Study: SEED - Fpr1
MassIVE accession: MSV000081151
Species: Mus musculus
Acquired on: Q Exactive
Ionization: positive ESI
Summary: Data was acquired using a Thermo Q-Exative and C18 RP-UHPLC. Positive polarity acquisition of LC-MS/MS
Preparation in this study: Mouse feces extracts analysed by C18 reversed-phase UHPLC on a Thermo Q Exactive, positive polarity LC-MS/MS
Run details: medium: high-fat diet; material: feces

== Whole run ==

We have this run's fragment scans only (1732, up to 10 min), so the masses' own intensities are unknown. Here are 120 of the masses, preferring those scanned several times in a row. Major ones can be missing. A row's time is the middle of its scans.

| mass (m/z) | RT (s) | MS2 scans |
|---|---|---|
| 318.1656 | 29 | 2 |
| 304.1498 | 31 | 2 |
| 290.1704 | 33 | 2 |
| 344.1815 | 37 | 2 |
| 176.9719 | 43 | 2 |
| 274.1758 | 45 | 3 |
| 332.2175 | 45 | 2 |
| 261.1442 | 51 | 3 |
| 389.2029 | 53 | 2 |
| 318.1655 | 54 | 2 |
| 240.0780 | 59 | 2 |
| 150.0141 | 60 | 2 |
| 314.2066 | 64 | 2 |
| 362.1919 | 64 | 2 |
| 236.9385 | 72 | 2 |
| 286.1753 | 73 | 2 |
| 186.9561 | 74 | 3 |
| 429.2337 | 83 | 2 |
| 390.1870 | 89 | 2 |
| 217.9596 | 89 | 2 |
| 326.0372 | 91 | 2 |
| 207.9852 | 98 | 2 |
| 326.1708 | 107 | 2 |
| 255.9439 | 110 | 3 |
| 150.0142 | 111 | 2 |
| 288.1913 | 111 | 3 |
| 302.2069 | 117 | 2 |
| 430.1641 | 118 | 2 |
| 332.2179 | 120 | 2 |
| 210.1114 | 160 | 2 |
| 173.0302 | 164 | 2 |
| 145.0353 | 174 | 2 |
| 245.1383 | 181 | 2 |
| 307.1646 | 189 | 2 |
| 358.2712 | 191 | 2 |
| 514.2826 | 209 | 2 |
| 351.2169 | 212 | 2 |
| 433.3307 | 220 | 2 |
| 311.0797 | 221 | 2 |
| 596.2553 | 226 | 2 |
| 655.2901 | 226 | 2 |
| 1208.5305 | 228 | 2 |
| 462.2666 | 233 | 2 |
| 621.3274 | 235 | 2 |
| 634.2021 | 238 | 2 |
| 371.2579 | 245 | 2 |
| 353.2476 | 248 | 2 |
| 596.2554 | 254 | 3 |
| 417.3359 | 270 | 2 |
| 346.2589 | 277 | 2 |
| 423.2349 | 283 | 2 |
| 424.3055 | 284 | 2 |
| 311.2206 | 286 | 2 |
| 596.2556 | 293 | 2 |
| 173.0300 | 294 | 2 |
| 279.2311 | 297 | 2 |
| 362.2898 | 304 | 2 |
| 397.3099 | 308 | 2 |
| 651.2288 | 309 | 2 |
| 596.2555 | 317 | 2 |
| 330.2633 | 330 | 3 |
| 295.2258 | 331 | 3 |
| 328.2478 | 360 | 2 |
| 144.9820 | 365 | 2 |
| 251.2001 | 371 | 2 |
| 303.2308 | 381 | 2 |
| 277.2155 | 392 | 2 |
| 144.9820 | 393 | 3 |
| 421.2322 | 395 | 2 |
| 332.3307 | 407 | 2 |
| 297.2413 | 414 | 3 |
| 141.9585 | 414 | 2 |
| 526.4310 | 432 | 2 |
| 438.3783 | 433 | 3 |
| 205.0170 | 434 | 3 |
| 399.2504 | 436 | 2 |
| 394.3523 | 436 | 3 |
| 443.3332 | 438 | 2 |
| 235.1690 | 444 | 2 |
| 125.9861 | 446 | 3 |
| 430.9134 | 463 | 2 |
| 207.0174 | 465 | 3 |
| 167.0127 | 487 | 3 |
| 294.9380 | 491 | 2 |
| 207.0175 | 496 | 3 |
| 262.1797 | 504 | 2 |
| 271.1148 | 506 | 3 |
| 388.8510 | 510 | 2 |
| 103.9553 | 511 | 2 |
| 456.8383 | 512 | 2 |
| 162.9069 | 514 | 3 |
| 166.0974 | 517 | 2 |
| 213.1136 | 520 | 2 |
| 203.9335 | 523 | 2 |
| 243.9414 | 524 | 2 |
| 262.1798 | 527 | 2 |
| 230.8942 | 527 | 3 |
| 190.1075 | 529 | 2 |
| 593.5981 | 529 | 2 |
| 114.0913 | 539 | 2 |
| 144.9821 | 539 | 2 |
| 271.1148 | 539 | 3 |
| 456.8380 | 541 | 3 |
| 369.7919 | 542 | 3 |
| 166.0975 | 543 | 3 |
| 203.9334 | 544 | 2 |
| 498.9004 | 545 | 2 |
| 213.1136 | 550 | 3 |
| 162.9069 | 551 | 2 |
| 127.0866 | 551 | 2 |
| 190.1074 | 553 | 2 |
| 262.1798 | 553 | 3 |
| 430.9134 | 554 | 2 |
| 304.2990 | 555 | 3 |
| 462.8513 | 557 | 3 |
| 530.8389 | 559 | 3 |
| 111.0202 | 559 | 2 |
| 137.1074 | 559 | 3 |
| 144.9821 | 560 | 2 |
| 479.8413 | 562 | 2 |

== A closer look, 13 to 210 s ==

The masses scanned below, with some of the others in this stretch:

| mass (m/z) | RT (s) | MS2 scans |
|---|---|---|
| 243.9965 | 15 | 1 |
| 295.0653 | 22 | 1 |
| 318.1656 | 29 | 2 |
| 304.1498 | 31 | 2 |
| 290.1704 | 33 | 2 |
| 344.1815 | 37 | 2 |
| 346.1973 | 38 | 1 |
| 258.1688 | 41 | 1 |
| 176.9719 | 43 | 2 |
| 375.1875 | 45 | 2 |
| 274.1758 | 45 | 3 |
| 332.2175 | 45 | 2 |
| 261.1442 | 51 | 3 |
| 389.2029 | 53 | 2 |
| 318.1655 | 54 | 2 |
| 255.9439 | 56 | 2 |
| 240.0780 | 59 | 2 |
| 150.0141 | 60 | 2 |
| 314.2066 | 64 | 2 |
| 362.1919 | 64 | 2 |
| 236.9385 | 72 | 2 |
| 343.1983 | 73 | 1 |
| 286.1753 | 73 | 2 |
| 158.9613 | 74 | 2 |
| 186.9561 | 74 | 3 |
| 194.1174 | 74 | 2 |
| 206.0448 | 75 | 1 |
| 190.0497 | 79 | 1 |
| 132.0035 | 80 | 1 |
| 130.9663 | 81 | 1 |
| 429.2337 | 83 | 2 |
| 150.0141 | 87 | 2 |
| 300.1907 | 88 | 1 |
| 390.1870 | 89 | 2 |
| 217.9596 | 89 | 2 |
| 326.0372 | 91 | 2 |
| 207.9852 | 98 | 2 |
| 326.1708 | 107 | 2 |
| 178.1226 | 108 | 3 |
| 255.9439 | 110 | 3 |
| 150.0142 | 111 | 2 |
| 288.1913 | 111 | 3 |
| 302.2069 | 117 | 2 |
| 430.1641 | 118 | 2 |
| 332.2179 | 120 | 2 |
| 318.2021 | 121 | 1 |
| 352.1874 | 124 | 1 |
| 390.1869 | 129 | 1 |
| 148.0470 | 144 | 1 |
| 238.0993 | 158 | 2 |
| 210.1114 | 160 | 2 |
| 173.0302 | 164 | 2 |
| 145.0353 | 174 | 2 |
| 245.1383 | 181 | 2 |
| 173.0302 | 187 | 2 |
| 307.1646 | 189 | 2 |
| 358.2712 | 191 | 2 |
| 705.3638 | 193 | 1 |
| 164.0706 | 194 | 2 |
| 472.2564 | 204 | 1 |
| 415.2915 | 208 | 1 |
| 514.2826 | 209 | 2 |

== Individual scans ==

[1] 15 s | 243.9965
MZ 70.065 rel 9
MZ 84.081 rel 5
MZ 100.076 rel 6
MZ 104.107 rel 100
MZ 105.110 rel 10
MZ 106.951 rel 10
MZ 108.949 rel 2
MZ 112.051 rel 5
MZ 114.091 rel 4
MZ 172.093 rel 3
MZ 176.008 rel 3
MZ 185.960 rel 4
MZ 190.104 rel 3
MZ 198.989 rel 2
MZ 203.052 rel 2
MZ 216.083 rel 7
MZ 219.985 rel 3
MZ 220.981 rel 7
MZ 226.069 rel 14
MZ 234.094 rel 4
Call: No annotation.

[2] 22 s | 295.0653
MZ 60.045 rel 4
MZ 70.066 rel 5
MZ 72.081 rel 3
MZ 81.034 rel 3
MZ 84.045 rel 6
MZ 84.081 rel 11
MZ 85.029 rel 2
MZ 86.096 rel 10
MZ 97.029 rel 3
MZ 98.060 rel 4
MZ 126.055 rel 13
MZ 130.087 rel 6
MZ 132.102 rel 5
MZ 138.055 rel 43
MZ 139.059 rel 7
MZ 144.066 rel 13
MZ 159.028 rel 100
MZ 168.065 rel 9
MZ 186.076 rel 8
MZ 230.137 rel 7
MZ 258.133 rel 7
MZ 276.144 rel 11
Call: By mass alone: 168.065 C8H10NO3+, 144.066 C6H10NO3+, 86.096 C5H12N+, 84.081 C5H10N+, 84.045 C4H6NO+, 70.066 C4H8N+.

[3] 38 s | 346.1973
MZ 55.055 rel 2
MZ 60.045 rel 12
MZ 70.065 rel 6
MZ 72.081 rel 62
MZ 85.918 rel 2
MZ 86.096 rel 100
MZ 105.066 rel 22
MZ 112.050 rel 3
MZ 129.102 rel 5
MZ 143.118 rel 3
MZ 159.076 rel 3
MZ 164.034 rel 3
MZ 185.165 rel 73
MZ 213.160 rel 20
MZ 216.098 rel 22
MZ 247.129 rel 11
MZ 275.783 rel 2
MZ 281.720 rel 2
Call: Likely formula C15H27N3O6 ([M+H]+, ion C15H28N3O6+). Class: Polypeptides.
Candidates for C15H27N3O6 [M+H]+, with the chance of each:
- Val-Leu-Asp, CC(C)CC(NC(=O)C(N)C(C)C)C(=O)NC(CC(=O)O)C(=O)O, p=0.11
- Val-Ile-Asp, CCC(C)C(NC(=O)C(N)C(C)C)C(=O)NC(CC(=O)O)C(=O)O, p=0.05
- Leu-Val-Asp, CC(C)CC(N)C(=O)NC(C(=O)NC(CC(=O)O)C(=O)O)C(C)C, p=0.03
- other, p=0.81
Annotated peaks:
- m/z 60.045 C2H6NO+
- m/z 70.065 C4H8N+
- m/z 72.081 C4H10N+
- m/z 86.096 C5H12N+
- m/z 105.066 C3H9N2O2+
- m/z 129.102 C6H13N2O+
- m/z 185.165 C10H21N2O+
- m/z 213.160 C11H21N2O2+
- m/z 216.098 C8H14N3O4+
- m/z 247.129 C10H19N2O5+ (loss of C5H9NO)

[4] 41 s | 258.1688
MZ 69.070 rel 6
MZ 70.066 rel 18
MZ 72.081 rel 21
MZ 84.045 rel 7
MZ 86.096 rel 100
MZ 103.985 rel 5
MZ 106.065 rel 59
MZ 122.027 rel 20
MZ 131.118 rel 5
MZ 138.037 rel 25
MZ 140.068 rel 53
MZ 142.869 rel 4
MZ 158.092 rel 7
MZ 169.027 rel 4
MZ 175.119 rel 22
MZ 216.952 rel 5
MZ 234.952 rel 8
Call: Ion formula probably C13H24NO4+. This spectrum alone may not be enough to confirm it.
Candidates for C13H23NO4 [M+H]+, with the chance of each:
- 4-oxo-4-(2,2,6,6-tetramethylpiperidin-4-yl)oxybutanoic acid, CC1(C)CC(OC(=O)CCC(=O)O)CC(C)(C)N1, p=0.26
- other, p=0.74
Annotated peaks:
- m/z 69.070 C5H9+
- m/z 70.066 C4H8N+
- m/z 72.081 C4H10N+
- m/z 84.045 C4H6NO+
- m/z 86.096 C5H12N+
- m/z 106.065 C7H8N+

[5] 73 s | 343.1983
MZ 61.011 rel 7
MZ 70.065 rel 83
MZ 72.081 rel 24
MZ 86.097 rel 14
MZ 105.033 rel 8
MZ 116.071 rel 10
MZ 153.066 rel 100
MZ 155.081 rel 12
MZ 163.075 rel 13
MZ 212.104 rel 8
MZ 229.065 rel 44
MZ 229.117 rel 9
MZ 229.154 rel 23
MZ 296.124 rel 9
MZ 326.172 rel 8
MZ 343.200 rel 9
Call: Likely formula C15H26N4O5 ([M+H]+, ion C15H27N4O5+). Class: Carboxylic acids and derivatives. A better scan would help confirm this.
Candidates for C15H26N4O5 [M+H]+, with the chance of each:
- Asn-Ile-Pro, CCC(C)C(NC(=O)C(N)CC(N)=O)C(=O)N1CCCC1C(=O)O, p=0.10
- Asn-Leu-Pro, CC(C)CC(NC(=O)C(N)CC(N)=O)C(=O)N1CCCC1C(=O)O, p=0.05
- other, p=0.85
Annotated peaks:
- m/z 70.065 C4H8N+
- m/z 72.081 C4H10N+
- m/z 86.097 C5H12N+
- m/z 105.033 C7H5O+
- m/z 116.071 C5H10NO2+
- m/z 153.066 C7H9N2O2+
- m/z 155.081 C7H11N2O2+
- m/z 163.075 C10H11O2+
- m/z 212.104 C9H14N3O3+
- m/z 229.154 C11H21N2O3+
- m/z 326.172 C15H24N3O5+ (loss of NH3)
- m/z 343.200 C15H27N4O5+ precursor

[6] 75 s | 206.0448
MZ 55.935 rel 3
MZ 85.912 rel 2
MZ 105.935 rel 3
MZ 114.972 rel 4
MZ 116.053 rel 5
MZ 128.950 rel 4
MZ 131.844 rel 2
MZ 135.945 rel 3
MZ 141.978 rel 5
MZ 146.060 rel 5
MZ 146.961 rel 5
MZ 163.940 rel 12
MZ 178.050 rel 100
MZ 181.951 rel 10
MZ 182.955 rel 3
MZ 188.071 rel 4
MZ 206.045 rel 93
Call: [M+H]+ of C10H7NO4; best candidate, uncertain: xanthurenic acid, O=C(O)c1cc(O)c2cccc(O)c2n1. Class: Quinolines and derivatives.
Candidates for C10H7NO4 [M+H]+, with the chance of each:
- xanthurenic acid, O=C(O)c1cc(O)c2cccc(O)c2n1, p=0.70
- other, p=0.30
Annotated peaks:
- m/z 178.050 C9H8NO3+ (loss of CO)
- m/z 206.045 C10H8NO4+ precursor

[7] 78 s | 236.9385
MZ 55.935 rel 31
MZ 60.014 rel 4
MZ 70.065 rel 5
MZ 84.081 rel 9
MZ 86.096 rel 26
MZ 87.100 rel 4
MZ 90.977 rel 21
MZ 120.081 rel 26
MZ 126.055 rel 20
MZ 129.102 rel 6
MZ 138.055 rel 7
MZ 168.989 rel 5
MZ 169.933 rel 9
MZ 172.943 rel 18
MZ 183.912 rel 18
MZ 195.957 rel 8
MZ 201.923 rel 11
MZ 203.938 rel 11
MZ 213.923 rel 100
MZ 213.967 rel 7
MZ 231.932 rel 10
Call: Reads as inorganic or metal-containing ion.

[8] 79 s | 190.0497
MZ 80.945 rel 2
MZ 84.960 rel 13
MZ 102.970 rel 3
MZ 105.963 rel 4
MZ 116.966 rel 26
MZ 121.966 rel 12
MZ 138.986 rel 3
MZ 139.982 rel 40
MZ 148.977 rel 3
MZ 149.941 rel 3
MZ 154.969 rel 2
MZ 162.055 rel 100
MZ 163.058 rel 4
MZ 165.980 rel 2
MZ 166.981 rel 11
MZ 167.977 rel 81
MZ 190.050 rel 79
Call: [M+H]+ of C10H7NO3; best candidate, uncertain: Kynurenic acid, O=C(O)c1cc(=O)c2ccccc2[nH]1. Much of the strong signal is not assigned to this ion.

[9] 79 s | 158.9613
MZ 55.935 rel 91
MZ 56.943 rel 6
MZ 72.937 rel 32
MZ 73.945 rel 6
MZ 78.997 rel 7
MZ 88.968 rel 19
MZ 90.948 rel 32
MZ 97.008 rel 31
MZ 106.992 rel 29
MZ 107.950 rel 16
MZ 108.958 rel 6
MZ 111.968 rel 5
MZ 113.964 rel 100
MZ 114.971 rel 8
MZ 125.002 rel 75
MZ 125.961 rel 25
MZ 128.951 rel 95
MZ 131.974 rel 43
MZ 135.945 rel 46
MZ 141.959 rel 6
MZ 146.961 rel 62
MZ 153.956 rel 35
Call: Reads as salt cluster ion.

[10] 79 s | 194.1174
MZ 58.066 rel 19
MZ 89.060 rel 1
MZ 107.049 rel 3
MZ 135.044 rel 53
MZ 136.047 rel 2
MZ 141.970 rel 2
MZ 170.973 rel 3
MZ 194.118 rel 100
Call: [M]+ of C11H16NO2; best candidate, uncertain: (4-carboxyphenyl)methyl-trimethylazanium, C[N+](C)(C)Cc1ccc(C(=O)O)cc1.
Candidates for C11H16NO2 [M]+, with the chance of each:
- (4-carboxyphenyl)methyl-trimethylazanium, C[N+](C)(C)Cc1ccc(C(=O)O)cc1, p=0.57
- (3-carboxyphenyl)methyl-trimethylazanium, C[N+](C)(C)Cc1cccc(C(=O)O)c1, p=0.06
- other, p=0.37
Annotated peaks:
- m/z 58.066 C3H8N+
- m/z 107.049 C7H7O+ (loss of C4H9NO)
- m/z 135.044 C8H7O2+ (loss of C3H9N)
- m/z 194.118 C11H16NO2+ precursor

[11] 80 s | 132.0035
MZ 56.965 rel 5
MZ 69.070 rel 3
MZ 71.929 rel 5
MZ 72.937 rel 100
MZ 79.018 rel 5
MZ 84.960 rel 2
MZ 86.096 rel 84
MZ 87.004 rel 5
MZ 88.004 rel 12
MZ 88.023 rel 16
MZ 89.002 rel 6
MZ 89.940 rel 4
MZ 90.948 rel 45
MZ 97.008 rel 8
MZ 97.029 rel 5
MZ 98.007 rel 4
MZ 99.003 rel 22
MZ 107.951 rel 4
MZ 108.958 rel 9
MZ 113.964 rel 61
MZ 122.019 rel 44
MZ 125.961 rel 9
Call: No confident match or formula.

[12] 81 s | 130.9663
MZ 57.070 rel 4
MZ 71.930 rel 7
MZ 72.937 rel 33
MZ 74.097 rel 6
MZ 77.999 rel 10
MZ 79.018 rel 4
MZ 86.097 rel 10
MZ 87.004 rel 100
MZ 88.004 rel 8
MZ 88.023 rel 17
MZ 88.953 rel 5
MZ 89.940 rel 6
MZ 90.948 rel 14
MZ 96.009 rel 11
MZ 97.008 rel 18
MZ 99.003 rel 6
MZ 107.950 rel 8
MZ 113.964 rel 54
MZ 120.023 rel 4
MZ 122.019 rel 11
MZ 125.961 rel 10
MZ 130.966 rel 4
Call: Likely iron adduct ion: FeC2H5NO2+.

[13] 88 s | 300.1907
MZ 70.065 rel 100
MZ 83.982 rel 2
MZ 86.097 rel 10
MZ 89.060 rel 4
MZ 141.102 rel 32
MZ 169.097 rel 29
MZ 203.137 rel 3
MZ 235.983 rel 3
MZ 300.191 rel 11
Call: Likely formula C14H25N3O4 ([M+H]+, ion C14H26N3O4+).
Candidates for C14H25N3O4 [M+H]+, with the chance of each:
- Ala-Ile-Pro, CCC(C)C(NC(=O)C(C)N)C(=O)N1CCCC1C(=O)O, p=0.20
- Ala-Leu-Pro, CC(C)CC(NC(=O)C(C)N)C(=O)N1CCCC1C(=O)O, p=0.07
- other, p=0.73
Annotated peaks:
- m/z 70.065 C4H8N+
- m/z 86.097 C5H12N+
- m/z 141.102 C7H13N2O+
- m/z 169.097 C8H13N2O2+
- m/z 300.191 C14H26N3O4+ precursor

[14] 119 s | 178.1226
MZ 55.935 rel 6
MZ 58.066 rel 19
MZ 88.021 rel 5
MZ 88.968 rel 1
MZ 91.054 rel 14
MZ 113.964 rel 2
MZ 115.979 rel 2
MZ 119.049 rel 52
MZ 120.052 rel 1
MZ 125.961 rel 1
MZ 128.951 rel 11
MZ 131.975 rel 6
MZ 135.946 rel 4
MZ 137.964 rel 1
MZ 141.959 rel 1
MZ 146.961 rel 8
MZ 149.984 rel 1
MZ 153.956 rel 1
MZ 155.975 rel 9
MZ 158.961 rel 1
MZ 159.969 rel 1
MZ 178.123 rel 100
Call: The ion is C11H16NO+.
Candidates for C11H16NO [M]+, with the chance of each:
- (2-formylphenyl)methyl-trimethylazanium, C[N+](C)(C)Cc1ccccc1C=O, p=0.28
- trimethyl(phenacyl)azanium, C[N+](C)(C)CC(=O)c1ccccc1, p=0.17
- (3-formylphenyl)methyl-trimethylazanium, C[N+](C)(C)Cc1cccc(C=O)c1, p=0.11
- (4-formylphenyl)methyl-trimethylazanium, C[N+](C)(C)Cc1ccc(C=O)cc1, p=0.07
- other, p=0.37
Annotated peaks:
- m/z 58.066 C3H8N+
- m/z 91.054 C7H7+ (loss of C4H9NO)
- m/z 119.049 C8H7O+ (loss of C3H9N)
- m/z 178.123 C11H16NO+ precursor

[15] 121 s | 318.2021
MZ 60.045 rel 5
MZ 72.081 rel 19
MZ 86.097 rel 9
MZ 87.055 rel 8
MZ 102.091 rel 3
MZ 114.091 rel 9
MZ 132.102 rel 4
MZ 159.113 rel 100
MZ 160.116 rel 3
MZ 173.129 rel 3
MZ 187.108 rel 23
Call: Likely formula C14H27N3O5 ([M+H]+, ion C14H28N3O5+). Class: Carboxylic acids and derivatives.
Candidates for C14H27N3O5 [M+H]+, with the chance of each:
- Ser-Val-Leu, CC(C)CC(NC(=O)C(NC(=O)C(N)CO)C(C)C)C(=O)O, p=0.15
- Ser-Val-Ile, CCC(C)C(NC(=O)C(NC(=O)C(N)CO)C(C)C)C(=O)O, p=0.12
- other, p=0.73
Annotated peaks:
- m/z 60.045 C2H6NO+
- m/z 72.081 C4H10N+
- m/z 86.097 C5H12N+
- m/z 87.055 C3H7N2O+
- m/z 114.091 C6H12NO+
- m/z 159.113 C7H15N2O2+
- m/z 187.108 C8H15N2O3+

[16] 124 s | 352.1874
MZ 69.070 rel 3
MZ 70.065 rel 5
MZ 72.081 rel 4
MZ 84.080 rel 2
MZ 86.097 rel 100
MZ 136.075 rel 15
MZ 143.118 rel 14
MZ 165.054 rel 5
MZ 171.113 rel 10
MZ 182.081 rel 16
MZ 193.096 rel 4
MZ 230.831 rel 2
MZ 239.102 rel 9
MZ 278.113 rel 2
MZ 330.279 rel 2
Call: Likely formula C17H25N3O5 ([M+H]+, ion C17H26N3O5+). Class: Polypeptides.
Candidates for C17H25N3O5 [M+H]+, with the chance of each:
- Ile-Gly-Tyr, CCC(C)C(N)C(=O)NCC(=O)NC(Cc1ccc(O)cc1)C(=O)O, p=0.47
- Gly-Leu-Tyr, CC(C)CC(NC(=O)CN)C(=O)NC(Cc1ccc(O)cc1)C(=O)O, p=0.05
- Leu-Gly-Tyr, CC(C)CC(N)C(=O)NCC(=O)NC(Cc1ccc(O)cc1)C(=O)O, p=0.03
- other, p=0.45
Annotated peaks:
- m/z 70.065 C4H8N+
- m/z 72.081 C4H10N+
- m/z 86.097 C5H12N+
- m/z 136.075 C8H10NO+
- m/z 143.118 C7H15N2O+
- m/z 165.054 C9H9O3+
- m/z 171.113 C8H15N2O2+
- m/z 182.081 C9H12NO3+
- m/z 239.102 C11H15N2O4+

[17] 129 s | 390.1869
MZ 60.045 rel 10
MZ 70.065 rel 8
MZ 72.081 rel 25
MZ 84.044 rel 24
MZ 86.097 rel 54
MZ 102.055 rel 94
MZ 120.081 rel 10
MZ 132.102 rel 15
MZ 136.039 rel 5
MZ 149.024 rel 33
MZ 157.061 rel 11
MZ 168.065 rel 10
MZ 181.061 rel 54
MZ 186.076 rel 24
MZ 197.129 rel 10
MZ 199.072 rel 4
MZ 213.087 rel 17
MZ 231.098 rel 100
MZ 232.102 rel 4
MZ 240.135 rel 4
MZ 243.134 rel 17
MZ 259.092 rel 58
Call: Likely formula C16H27N3O8 ([M+H]+, ion C16H28N3O8+).
Annotated peaks:
- m/z 60.045 C2H6NO+
- m/z 70.065 C4H8N+
- m/z 72.081 C4H10N+
- m/z 84.044 C4H6NO+
- m/z 86.097 C5H12N+
- m/z 102.055 C4H8NO2+
- m/z 120.081 C8H10N+
- m/z 132.102 C6H14NO2+
- m/z 136.039 C7H6NO2+
- m/z 149.024 C8H5O3+
- m/z 157.061 C6H9N2O3+
- m/z 168.065 C8H10NO3+
- m/z 181.061 C8H9N2O3+
- m/z 186.076 C8H12NO4+
- m/z 197.129 C10H17N2O2+
- m/z 213.087 C9H13N2O4+
- m/z 231.098 C9H15N2O5+
- m/z 240.135 C11H18N3O3+
- m/z 243.134 C11H19N2O4+
- m/z 259.092 C10H15N2O6+

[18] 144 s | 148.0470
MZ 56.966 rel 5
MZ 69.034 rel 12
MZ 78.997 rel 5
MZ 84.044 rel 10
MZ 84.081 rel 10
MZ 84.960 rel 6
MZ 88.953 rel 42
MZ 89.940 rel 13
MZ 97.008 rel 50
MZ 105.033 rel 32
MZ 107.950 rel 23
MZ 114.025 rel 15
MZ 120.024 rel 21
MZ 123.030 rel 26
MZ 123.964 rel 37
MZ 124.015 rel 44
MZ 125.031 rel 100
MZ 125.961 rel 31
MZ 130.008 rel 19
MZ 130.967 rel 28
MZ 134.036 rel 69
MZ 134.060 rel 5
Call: By mass alone: 84.044 C4H6NO+, 69.034 C4H5O+.

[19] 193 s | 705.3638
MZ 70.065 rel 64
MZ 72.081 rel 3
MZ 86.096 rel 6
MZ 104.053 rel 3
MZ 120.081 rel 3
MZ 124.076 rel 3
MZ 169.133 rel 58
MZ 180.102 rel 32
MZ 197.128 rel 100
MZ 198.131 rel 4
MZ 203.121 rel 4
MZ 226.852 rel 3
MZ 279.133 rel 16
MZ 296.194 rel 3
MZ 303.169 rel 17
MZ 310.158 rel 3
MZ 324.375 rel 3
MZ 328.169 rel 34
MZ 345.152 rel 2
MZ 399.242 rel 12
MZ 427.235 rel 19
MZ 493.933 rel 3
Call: Likely formula C34H52N6O8S ([M+H]+, ion C34H53N6O8S+). Class: Polypeptides.
Candidates for C34H52N6O8S [M+H]+, with the chance of each:
- CSCCC(NC(=O)C(NC(=O)C1CCCN1)C(C)C)C(=O)NC(C(=O)N1CCCC1C(=O)NC(Cc1ccc(O)cc1)C(=O)O)C(C)C (in silico), p=0.11
- other, p=0.89
Annotated peaks:
- m/z 70.065 C4H8N+
- m/z 86.096 C5H12N+
- m/z 169.133 C9H17N2O+
- m/z 180.102 C10H14NO2+
- m/z 197.128 C10H17N2O2+
- m/z 203.121 C9H19N2OS+
- m/z 303.169 C17H23N2O3+

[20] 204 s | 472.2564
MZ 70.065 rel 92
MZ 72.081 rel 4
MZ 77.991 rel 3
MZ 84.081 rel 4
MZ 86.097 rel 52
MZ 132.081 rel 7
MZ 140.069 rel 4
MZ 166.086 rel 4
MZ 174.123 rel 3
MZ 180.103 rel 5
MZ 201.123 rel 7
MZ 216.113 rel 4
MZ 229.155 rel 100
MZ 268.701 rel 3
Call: By mass alone: 132.081 C9H10N+, 86.097 C5H12N+, 70.065 C4H8N+. Formula candidates: C27H35N3NaO3+ 0.12.

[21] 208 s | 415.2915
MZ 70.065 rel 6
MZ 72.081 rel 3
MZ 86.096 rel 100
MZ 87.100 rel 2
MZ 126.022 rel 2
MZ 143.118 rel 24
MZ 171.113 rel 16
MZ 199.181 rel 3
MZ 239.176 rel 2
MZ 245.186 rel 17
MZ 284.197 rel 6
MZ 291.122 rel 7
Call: Tentatively CC(C)CC(NC(=O)C(CC(C)C)NC(=O)C(NC(=O)C(C)N)C(C)C)C(=O)O or a related isomer (C20H38N4O5, [M+H]+). Class: Polypeptides.
Annotated peaks:
- m/z 70.065 C4H8N+
- m/z 86.096 C5H12N+
- m/z 143.118 C7H15N2O+
- m/z 171.113 C8H15N2O2+
- m/z 245.186 C12H25N2O3+
- m/z 284.197 C14H26N3O3+

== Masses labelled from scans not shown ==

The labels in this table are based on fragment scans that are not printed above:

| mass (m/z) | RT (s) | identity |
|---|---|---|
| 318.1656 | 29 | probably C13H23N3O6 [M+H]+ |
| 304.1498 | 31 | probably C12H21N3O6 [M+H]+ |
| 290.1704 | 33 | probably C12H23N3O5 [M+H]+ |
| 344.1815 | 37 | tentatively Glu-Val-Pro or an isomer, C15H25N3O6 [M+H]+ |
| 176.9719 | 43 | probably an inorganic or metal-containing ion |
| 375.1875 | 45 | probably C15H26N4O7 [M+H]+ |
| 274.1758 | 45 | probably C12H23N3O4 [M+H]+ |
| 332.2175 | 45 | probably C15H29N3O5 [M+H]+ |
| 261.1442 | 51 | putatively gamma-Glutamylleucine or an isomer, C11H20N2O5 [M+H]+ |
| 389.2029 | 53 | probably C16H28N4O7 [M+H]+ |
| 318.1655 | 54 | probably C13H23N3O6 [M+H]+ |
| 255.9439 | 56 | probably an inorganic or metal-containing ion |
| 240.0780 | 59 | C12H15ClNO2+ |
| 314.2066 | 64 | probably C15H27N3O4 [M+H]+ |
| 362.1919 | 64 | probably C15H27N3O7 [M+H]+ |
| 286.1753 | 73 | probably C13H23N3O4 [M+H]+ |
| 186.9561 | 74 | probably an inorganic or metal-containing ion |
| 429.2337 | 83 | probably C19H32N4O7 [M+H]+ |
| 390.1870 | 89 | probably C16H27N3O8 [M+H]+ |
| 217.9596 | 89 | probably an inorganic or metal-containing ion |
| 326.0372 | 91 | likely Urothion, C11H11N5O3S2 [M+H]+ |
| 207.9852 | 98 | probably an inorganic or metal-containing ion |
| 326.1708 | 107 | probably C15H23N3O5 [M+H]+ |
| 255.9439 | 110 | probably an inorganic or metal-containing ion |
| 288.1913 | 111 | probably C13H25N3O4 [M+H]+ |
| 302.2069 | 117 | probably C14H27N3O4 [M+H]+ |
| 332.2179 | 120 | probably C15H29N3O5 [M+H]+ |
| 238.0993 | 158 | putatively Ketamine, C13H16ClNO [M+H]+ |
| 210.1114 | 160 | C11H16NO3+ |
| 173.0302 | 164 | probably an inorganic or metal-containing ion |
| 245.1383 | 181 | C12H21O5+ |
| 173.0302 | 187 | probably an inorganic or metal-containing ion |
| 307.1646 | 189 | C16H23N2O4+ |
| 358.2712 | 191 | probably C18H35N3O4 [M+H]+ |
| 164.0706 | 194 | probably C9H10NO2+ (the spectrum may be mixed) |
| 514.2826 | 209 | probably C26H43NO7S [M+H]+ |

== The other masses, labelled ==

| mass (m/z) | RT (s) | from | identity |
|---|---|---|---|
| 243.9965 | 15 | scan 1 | unknown |
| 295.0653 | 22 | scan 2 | unknown |
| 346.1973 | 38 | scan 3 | probably C15H27N3O6 [M+H]+ |
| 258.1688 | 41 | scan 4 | tentatively C13H24NO4+ |
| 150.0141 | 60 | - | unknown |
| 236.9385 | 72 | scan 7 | probably an inorganic or metal-containing ion |
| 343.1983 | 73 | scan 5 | probably C15H26N4O5 [M+H]+ |
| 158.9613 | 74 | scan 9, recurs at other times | probably a salt cluster ion (perhaps background, or a peak's tail) |
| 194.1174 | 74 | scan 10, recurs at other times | tentatively (4-carboxyphenyl)methyl-trimethylazanium, C11H16NO2 [M]+, usually a lab contaminant (perhaps background, or a peak's tail) |
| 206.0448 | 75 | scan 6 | tentatively xanthurenic acid, C10H7NO4 [M+H]+ |
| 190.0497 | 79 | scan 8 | tentatively Kynurenic acid, C10H7NO3 [M+H]+ (the spectrum may be mixed) |
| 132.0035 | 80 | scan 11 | unknown |
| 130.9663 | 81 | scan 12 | probably an iron adduct ion |
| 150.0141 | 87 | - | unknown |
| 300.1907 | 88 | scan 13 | probably C14H25N3O4 [M+H]+ |
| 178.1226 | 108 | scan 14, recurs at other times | C11H16NO+ (perhaps background, or a peak's tail) |
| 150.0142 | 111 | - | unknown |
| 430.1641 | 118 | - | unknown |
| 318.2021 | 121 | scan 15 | probably C14H27N3O5 [M+H]+ |
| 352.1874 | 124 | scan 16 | probably C17H25N3O5 [M+H]+ |
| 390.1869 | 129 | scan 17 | probably C16H27N3O8 [M+H]+ |
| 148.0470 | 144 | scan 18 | unknown |
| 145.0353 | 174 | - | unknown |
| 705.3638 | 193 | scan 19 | probably C34H52N6O8S [M+H]+ |
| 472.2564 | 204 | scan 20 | unknown |
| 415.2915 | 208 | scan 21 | tentatively CC(C)CC(NC(=O)C(CC(C)C)NC(=O)C(NC(=O)C(C)N)C(C)C)C(=O)O or an isomer, C20H38N4O5 [M+H]+ |